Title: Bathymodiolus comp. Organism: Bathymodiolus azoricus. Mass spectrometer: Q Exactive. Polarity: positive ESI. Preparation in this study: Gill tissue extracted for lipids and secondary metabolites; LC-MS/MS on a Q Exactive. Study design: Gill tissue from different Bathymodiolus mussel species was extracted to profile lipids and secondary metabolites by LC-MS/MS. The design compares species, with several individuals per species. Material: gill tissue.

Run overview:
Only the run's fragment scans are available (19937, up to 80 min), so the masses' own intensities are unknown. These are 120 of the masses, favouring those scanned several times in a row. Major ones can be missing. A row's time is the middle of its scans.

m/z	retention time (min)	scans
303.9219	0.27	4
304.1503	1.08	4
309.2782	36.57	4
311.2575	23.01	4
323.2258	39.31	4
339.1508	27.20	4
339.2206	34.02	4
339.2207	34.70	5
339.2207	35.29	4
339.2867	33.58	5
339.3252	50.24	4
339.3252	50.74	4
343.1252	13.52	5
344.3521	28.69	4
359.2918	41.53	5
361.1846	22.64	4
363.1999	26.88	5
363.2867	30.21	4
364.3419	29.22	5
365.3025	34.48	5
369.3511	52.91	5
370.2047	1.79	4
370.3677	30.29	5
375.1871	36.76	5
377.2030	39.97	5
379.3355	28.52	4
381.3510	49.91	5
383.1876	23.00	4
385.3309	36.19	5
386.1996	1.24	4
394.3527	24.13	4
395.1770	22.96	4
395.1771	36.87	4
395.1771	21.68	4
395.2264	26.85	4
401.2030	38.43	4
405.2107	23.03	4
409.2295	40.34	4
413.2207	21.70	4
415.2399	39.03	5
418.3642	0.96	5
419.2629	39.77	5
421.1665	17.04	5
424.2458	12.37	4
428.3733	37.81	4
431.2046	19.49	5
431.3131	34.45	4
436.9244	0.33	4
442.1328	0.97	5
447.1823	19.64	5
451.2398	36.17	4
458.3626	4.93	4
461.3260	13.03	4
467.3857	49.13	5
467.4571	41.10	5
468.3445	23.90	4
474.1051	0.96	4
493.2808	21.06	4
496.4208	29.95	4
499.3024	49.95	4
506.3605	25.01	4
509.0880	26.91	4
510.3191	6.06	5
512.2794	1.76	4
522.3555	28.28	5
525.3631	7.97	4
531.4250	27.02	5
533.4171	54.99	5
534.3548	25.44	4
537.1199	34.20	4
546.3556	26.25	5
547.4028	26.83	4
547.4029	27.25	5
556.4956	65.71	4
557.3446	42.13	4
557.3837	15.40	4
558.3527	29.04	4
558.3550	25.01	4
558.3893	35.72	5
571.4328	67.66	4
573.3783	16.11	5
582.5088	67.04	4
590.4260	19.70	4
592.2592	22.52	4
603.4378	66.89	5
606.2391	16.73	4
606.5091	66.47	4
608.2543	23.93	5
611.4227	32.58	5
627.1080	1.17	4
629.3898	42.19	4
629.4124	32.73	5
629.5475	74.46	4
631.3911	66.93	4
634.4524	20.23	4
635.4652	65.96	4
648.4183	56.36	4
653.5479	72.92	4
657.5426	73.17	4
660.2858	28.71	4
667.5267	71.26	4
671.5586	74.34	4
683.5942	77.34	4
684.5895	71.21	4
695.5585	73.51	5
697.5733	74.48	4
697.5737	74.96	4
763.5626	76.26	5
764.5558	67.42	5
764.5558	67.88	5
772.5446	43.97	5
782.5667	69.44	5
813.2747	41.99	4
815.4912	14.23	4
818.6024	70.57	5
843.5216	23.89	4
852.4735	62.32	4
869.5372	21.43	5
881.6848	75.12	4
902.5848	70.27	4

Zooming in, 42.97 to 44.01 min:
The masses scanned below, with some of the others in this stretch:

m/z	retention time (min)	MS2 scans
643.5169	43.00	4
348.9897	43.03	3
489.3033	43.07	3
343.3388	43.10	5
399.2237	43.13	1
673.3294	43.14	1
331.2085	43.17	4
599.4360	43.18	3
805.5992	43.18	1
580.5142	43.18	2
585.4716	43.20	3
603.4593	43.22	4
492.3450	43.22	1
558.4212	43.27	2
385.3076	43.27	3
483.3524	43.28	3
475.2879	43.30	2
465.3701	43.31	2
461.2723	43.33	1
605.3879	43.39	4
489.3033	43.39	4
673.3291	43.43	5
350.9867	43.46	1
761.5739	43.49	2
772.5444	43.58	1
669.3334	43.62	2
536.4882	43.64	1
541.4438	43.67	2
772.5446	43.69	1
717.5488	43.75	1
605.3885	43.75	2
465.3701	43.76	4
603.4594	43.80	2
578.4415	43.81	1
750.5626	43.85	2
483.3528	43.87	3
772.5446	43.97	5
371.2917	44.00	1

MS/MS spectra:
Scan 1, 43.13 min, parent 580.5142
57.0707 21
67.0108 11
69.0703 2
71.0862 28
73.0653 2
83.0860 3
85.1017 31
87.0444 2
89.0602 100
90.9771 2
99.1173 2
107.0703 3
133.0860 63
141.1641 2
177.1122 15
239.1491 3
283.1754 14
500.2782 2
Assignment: Ion C32H70NO7+, likely [M+NH4]+ of C32H66O7; structure open. Likely class: Organooxygen compounds.
Assigned peaks:
283.1754: C12H27O7+
85.1017: C6H13+
71.0862: C5H11+
57.0707: C4H9+
Possible structures for C32H66O7 [M+NH4]+ (probability):
0.10 CCCCCCCCCCOCCOCCOCCOCCOCCOCCOCCCCCCCCCC
0.10 CCCCCCCCCCCCCCCCCCCCOCCOCCOCCOCCOCCOCCO (in silico)
0.80 not listed

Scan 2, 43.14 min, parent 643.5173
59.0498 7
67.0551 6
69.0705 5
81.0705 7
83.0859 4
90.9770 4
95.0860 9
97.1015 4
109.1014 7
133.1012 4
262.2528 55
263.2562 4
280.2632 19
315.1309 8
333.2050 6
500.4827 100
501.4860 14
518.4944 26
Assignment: [M+H]+ of C36H71N2O5P; a weak lead is CCCCCCCCCC=CCCC=CC(O)C(COP(=O)(O)CCN)NC(=O)CCCCCCCCCCCCCCC or something close to it. Likely class: Sphingolipids.
Assigned peaks:
518.4944: C34H64NO2+
500.4827: C34H62NO+
262.2528: C18H32N+
109.1014: C8H13+
97.1015: C7H13+
95.0860: C7H11+
83.0859: C6H11+
81.0705: C6H9+
69.0705: C5H9+
67.0551: C5H7+
59.0498: C3H7O+
Possible structures for C36H71N2O5P [M+H]+ (probability):
0.38 CCCCCCCCCC=CCCC=CC(O)C(COP(=O)(O)CCN)NC(=O)CCCCCCCCCCCCCCC
0.62 not listed

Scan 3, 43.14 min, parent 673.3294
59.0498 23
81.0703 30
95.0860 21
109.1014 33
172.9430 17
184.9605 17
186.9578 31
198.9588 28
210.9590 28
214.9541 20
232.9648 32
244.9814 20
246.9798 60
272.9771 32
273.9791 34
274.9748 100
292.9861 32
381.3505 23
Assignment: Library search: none. Formula: undetermined. By mass alone: 109.1014 C8H13+, 95.0860 C7H11+, 81.0703 C6H9+, 59.0498 C3H7O+.

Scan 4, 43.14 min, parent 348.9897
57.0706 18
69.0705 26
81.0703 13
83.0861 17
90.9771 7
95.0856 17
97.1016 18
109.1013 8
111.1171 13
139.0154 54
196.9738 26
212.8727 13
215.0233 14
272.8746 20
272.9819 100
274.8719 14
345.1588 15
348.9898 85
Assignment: Likely Tris(1-chloro-2-propyl)phosphate, CC(CCl)OP(=O)(OC(C)CCl)OC(C)CCl or a close isomer (C9H18Cl3O4P, [M+Na]+). Likely class: Organic phosphoric acids and derivatives.
Assigned peaks:
348.9898: C9H18Cl3NaO4P+ precursor
272.9819: C6H13Cl2NaO4P+
196.9738: C3H8ClNaO4P+
111.1171: C8H15+
109.1013: C8H13+
97.1016: C7H13+
95.0856: C7H11+
83.0861: C6H11+
81.0703: C6H9+
69.0705: C5H9+
57.0706: C4H9+
Possible structures for C9H18Cl3O4P [M+Na]+ (probability):
0.29 Tris(1-chloro-2-propyl)phosphate, CC(CCl)OP(=O)(OC(C)CCl)OC(C)CCl
0.05 Tris(3-chloropropyl) phosphate, O=P(OCCCCl)(OCCCCl)OCCCCl
0.04 bis(1-chloropropan-2-yl) 2-chloropropyl phosphate, CC(Cl)COP(=O)(OC(C)CCl)OC(C)CCl
0.03 Tris(2-chloropropyl) phosphate, CC(Cl)COP(=O)(OCC(C)Cl)OCC(C)Cl
0.59 not listed

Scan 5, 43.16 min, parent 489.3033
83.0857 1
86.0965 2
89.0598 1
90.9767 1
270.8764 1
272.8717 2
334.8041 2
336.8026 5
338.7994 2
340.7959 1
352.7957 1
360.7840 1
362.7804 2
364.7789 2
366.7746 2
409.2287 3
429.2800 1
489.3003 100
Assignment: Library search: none. Formula: undetermined. By mass alone: 89.0598 C4H9O2+, 86.0965 C5H12N+, 83.0857 C6H11+. Often a marker: 86.0965 (leucine or isoleucine immonium); isomers are possible.

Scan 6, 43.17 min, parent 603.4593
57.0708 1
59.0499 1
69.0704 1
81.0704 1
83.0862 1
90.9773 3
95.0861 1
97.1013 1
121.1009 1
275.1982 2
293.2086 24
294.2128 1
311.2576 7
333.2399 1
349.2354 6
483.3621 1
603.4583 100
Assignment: Ion C35H64NaO6+, likely [M+Na]+ of C35H64O6; structure open.
Assigned peaks:
603.4583: C35H64NaO6+ precursor
349.2354: C19H34NaO4+
333.2399: C19H34NaO3+
311.2576: C17H36NaO3+
293.2086: C16H30NaO3+
275.1982: C16H28NaO2+

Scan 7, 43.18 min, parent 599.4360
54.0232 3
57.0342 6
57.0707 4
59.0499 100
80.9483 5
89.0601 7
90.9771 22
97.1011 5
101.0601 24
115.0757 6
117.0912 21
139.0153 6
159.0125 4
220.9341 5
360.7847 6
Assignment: [M+H]+ of C30H62O11; a weak lead is CC(O)COC(C)COC(C)COC(C)COC(C)COCC(C)OCC(C)OCC(C)OCC(C)OCC(C)O or something close to it. Likely class: Organooxygen compounds.
Assigned peaks:
117.0912: C6H13O2+
115.0757: C6H11O2+
101.0601: C5H9O2+
97.1011: C7H13+
89.0601: C4H9O2+
59.0499: C3H7O+
57.0707: C4H9+
57.0342: C3H5O+

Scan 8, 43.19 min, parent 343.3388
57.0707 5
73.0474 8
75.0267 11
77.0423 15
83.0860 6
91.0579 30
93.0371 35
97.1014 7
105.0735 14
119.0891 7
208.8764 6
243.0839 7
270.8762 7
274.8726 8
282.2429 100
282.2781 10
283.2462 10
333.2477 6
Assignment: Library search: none. Formula: undetermined. By mass alone: 97.1014 C7H13+, 83.0860 C6H11+.

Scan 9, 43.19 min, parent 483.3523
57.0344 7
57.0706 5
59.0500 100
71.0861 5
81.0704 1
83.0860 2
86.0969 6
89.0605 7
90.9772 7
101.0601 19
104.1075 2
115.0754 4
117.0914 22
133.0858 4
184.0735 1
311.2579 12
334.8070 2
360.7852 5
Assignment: Likely PPG (8), CC(O)COC(C)COC(C)COC(C)COC(C)COC(C)COC(C)COC(C)CO or a close isomer (C24H50O9, [M+H]+). Likely class: Organooxygen compounds.
Assigned peaks:
117.0914: C6H13O2+
115.0754: C6H11O2+
101.0601: C5H9O2+
89.0605: C4H9O2+
71.0861: C5H11+
59.0500: C3H7O+
57.0706: C4H9+
57.0344: C3H5O+
Possible structures for C24H50O9 [M+H]+ (probability):
0.23 PPG (8), CC(O)COC(C)COC(C)COC(C)COC(C)COC(C)COC(C)COC(C)CO
0.13 CC(O)COC(C)COC(C)COC(C)COCC(C)OCC(C)OCC(C)OCC(C)O
0.64 not listed

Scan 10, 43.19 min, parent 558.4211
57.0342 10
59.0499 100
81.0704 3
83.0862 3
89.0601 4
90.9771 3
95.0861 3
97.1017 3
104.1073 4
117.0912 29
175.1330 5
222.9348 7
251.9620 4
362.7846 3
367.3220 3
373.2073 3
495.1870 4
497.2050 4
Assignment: [M+NH4]+ of C27H56O10; best candidate, uncertain: PPG (9), CC(O)COC(C)COC(C)COC(C)COC(C)COC(C)COC(C)COC(C)COC(C)CO. Likely class: Organooxygen compounds.
Assigned peaks:
175.1330: C9H19O3+
117.0912: C6H13O2+
89.0601: C4H9O2+
59.0499: C3H7O+
57.0342: C3H5O+
Possible structures for C27H56O10 [M+NH4]+ (probability):
0.56 PPG (9), CC(O)COC(C)COC(C)COC(C)COC(C)COC(C)COC(C)COC(C)COC(C)CO
0.44 not listed

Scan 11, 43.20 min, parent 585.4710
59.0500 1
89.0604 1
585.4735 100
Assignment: Appears at about the same time as scan 1, and the two masses fit one molecule, C32H66O7, as [M+NH4]+ there and [M+Na]+ here. That would make the ion C32H66NaO7+.
Assigned peaks:
585.4735: C32H66NaO7+ precursor
59.0500: C3H7O+

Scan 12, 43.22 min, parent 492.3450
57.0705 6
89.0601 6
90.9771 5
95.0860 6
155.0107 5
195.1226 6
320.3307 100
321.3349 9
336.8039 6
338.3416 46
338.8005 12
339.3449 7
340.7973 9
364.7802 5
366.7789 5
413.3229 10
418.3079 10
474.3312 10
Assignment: Ion formula C25H51NO6P+; adduct and structure open.

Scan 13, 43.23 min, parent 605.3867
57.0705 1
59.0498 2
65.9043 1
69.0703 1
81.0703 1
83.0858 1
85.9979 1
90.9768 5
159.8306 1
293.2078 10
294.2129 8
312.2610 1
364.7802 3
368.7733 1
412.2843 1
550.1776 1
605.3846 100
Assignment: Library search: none. Formula: undetermined. By mass alone: 83.0858 C6H11+, 81.0703 C6H9+, 69.0703 C5H9+, 59.0498 C3H7O+, 57.0705 C4H9+.

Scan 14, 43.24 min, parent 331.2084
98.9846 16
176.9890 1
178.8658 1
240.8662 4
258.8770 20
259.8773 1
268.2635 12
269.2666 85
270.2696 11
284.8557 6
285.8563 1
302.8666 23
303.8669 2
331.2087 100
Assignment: Ion formula C15H32NaO6+; adduct and structure open. Another ion of the same compound would help confirm this. Much of the strong signal is not assigned to this ion.

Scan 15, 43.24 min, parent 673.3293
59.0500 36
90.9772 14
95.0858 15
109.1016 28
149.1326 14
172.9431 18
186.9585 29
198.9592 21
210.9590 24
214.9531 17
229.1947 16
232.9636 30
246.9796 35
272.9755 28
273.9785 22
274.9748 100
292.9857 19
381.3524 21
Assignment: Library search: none. Formula: undetermined. By mass alone: 149.1326 C11H17+, 109.1016 C8H13+, 95.0858 C7H11+.

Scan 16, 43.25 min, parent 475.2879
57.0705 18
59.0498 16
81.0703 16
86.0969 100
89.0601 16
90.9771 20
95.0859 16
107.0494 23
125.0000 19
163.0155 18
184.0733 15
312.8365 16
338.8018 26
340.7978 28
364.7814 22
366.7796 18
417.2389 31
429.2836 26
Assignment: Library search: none. Formula: undetermined. Losses from the precursor: CH2O2 to 429.2836. By mass alone: 107.0494 C7H7O+, 95.0859 C7H11+, 89.0601 C4H9O2+, 86.0969 C5H12N+, 81.0703 C6H9+, 59.0498 C3H7O+, 57.0705 C4H9+. Often a marker: 89.0601 (polyethylene glycol unit); isomers are possible.

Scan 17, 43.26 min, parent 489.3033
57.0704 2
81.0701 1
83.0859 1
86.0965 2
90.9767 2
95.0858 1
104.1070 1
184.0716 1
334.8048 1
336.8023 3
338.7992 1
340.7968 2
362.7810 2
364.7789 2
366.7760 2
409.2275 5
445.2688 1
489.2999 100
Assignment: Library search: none. Formula: undetermined. By mass alone: 104.1070 C5H14NO+, 95.0858 C7H11+, 86.0965 C5H12N+, 83.0859 C6H11+, 81.0701 C6H9+, 57.0704 C4H9+. Often a marker: 104.1070 (choline); isomers are possible.

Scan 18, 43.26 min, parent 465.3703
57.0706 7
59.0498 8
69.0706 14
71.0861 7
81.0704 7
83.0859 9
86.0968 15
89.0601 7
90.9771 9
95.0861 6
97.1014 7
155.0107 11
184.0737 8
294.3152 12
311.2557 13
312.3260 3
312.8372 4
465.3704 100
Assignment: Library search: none. Formula: undetermined. By mass alone: 97.1014 C7H13+, 95.0861 C7H11+, 89.0601 C4H9O2+, 86.0968 C5H12N+, 83.0859 C6H11+, 81.0704 C6H9+, 71.0861 C5H11+, 69.0706 C5H9+, 59.0498 C3H7O+, 57.0706 C4H9+. Often a marker: 89.0601 (polyethylene glycol unit); isomers are possible.

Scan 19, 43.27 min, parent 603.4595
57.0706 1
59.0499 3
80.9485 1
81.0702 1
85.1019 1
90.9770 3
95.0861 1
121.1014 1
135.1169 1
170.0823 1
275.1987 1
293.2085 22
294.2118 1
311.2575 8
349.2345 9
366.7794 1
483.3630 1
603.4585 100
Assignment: Ion C35H64NaO6+, likely [M+Na]+ of C35H64O6; structure open.
Assigned peaks:
603.4585: C35H64NaO6+ precursor
311.2575: C17H36NaO3+
293.2085: C16H30NaO3+
275.1987: C16H28NaO2+
135.1169: C10H15+
95.0861: C7H11+
81.0702: C6H9+
59.0499: C3H7O+
57.0706: C4H9+

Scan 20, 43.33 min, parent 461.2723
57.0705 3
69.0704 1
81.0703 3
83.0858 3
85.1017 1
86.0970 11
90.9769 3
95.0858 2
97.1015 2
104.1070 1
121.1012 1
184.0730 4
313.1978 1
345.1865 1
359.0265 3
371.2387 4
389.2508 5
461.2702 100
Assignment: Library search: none. Formula: undetermined. By mass alone: 121.1012 C9H13+, 104.1070 C5H14NO+, 97.1015 C7H13+, 95.0858 C7H11+, 86.0970 C5H12N+, 85.1017 C6H13+, 83.0858 C6H11+, 81.0703 C6H9+, 69.0704 C5H9+, 57.0705 C4H9+.

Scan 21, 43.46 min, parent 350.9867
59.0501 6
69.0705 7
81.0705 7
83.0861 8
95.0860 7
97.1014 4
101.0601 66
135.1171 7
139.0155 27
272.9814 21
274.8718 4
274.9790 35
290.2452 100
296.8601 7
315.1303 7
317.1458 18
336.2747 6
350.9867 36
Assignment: Best ion formula, uncertain: C9H18Cl3NaO4P+. What was isolated is the M+2 isotope of that ion.

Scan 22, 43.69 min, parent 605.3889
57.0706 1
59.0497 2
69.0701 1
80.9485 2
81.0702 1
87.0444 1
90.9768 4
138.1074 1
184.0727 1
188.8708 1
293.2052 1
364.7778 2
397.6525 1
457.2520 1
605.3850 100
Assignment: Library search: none. Formula: undetermined. By mass alone: 87.0444 C4H7O2+, 81.0702 C6H9+, 69.0701 C5H9+, 59.0497 C3H7O+, 57.0706 C4H9+.

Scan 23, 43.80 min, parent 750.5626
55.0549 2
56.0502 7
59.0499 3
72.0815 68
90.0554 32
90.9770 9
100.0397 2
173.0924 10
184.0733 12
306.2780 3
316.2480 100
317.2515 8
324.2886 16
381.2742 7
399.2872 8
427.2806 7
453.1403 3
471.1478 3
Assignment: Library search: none. Formula: undetermined. By mass alone: 173.0924 C7H13N2O3+, 90.0554 C3H8NO2+, 72.0815 C4H10N+, 56.0502 C3H6N+.

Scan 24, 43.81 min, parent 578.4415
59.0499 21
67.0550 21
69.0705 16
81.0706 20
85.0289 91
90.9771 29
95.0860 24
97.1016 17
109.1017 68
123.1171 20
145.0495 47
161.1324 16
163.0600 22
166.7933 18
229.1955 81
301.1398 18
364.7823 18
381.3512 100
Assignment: Ion C34H60NO6+, likely [M+NH4]+ of C34H56O6; structure open. Likely class: Steroids and steroid derivatives.
Assigned peaks:
229.1955: C17H25+
163.0600: C6H11O5+
161.1324: C12H17+
145.0495: C6H9O4+
123.1171: C9H15+
109.1017: C8H13+
97.1016: C7H13+
95.0860: C7H11+
85.0289: C4H5O2+
81.0706: C6H9+
69.0705: C5H9+
67.0550: C5H7+
59.0499: C3H7O+

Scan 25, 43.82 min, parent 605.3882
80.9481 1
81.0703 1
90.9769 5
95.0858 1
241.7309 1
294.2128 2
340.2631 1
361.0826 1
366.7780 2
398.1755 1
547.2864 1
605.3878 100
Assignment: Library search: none. Formula: undetermined. By mass alone: 95.0858 C7H11+, 81.0703 C6H9+.

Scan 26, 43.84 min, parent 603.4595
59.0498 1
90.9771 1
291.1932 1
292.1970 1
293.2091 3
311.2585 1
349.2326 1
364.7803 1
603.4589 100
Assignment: Ion C35H64NaO6+, likely [M+Na]+ of C35H64O6; structure open.
Assigned peaks:
603.4589: C35H64NaO6+ precursor
311.2585: C19H35O3+
293.2091: C16H30NaO3+
291.1932: C16H28NaO3+
59.0498: C3H7O+

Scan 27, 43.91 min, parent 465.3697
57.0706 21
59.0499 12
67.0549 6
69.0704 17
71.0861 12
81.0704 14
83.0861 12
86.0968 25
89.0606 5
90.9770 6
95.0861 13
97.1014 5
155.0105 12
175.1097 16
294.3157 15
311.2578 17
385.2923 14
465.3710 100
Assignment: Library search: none. Candidate ion formulas, none certain: C27H49N2O4+ 0.17. By mass alone: 97.1014 C7H13+, 95.0861 C7H11+, 89.0606 C4H9O2+, 86.0968 C5H12N+, 83.0861 C6H11+, 81.0704 C6H9+, 71.0861 C5H11+, 69.0704 C5H9+, 67.0549 C5H7+, 59.0499 C3H7O+, 57.0706 C4H9+. Often a marker: 89.0606 (polyethylene glycol unit); isomers are possible.

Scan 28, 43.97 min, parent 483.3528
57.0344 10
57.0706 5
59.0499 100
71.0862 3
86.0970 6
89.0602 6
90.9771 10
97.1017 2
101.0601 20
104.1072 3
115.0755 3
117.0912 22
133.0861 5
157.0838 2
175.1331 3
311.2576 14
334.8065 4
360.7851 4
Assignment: Likely PPG (8), CC(O)COC(C)COC(C)COC(C)COC(C)COC(C)COC(C)COC(C)CO or a close isomer (C24H50O9, [M+H]+). Likely class: Organooxygen compounds.
Assigned peaks:
133.0861: C6H13O3+
117.0912: C6H13O2+
101.0601: C5H9O2+
89.0602: C4H9O2+
59.0499: C3H7O+
57.0706: C4H9+
57.0344: C3H5O+
Possible structures for C24H50O9 [M+H]+ (probability):
0.23 PPG (8), CC(O)COC(C)COC(C)COC(C)COC(C)COC(C)COC(C)COC(C)CO
0.13 CC(O)COC(C)COC(C)COC(C)COCC(C)OCC(C)OCC(C)OCC(C)O
0.64 not listed

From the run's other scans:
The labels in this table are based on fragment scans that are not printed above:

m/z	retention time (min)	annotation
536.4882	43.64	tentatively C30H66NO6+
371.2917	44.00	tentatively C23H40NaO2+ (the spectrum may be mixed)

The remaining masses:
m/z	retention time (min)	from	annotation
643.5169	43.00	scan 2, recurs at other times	tentatively CCCCCCCCCC=CCCC=CC(O)C(COP(=O)(O)CCN)NC(=O)CCCCCCCCCCCCCCC or an isomer, C36H71N2O5P [M+H]+ (perhaps background, or a peak's tail)
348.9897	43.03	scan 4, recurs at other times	likely Tris(1-chloro-2-propyl)phosphate or an isomer, C9H18Cl3O4P [M+Na]+, usually a lab contaminant (perhaps background, or a peak's tail)
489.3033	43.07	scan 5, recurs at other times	unlabelled (perhaps background, or a peak's tail)
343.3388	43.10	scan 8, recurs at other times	unlabelled (perhaps background, or a peak's tail)
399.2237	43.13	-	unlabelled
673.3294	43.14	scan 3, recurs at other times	unlabelled (perhaps background, or a peak's tail)
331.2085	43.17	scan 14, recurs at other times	probably C15H32NaO6+ (the spectrum may be mixed) (perhaps background, or a peak's tail)
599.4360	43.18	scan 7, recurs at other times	tentatively CC(O)COC(C)COC(C)COC(C)COC(C)COCC(C)OCC(C)OCC(C)OCC(C)OCC(C)O or an isomer, C30H62O11 [M+H]+, usually a lab contaminant (perhaps background, or a peak's tail)
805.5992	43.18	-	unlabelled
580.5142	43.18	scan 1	probably C32H66O7 [M+NH4]+
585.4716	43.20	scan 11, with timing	probably [M+Na]+ of the molecule that gives 580.5142 (C32H66O7)
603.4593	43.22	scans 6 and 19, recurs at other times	probably C35H64O6 [M+Na]+ (perhaps background, or a peak's tail)
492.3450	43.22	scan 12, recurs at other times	probably C25H51NO6P+ (perhaps background, or a peak's tail)
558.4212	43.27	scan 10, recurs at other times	tentatively PPG (9), C27H56O10 [M+NH4]+, usually a lab contaminant (perhaps background, or a peak's tail)
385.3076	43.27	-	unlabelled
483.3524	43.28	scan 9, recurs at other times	likely PPG (8) or an isomer, C24H50O9 [M+H]+, usually a lab contaminant (perhaps background, or a peak's tail)
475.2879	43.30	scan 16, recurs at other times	unlabelled (perhaps background, or a peak's tail)
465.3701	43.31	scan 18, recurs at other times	unlabelled (perhaps background, or a peak's tail)
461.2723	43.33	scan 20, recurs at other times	unlabelled (perhaps background, or a peak's tail)
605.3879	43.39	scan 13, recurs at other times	unlabelled (perhaps background, or a peak's tail)
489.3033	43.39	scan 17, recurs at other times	unlabelled (perhaps background, or a peak's tail)
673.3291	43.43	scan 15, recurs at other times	unlabelled (perhaps background, or a peak's tail)
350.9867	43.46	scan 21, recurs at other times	perhaps an isotope peak of C9H18Cl3NaO4P+ (perhaps background, or a peak's tail)
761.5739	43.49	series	likely a PEG-type polymer or detergent, in a series 44.026 Da apart in neutral mass
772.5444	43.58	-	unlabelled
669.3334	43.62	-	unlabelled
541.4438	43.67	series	likely a PEG-type polymer or detergent, in a series 44.026 Da apart in neutral mass
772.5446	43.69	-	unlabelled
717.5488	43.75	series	likely a PEG-type polymer or detergent, in a series 44.026 Da apart in neutral mass
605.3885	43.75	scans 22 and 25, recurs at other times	unlabelled (perhaps background, or a peak's tail)
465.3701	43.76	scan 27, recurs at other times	unlabelled (perhaps background, or a peak's tail)
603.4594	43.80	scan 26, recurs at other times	probably C35H64O6 [M+Na]+ (perhaps background, or a peak's tail)
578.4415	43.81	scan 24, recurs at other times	probably C34H56O6 [M+NH4]+ (perhaps background, or a peak's tail)
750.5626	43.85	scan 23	unlabelled
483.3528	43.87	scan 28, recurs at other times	likely PPG (8) or an isomer, C24H50O9 [M+H]+, usually a lab contaminant (perhaps background, or a peak's tail)
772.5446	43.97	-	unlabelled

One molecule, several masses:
- At 43.18 min, 2 masses probably come from one molecule, C32H66O7: 580.5142 [M+NH4]+ and 585.4716 [M+Na]+.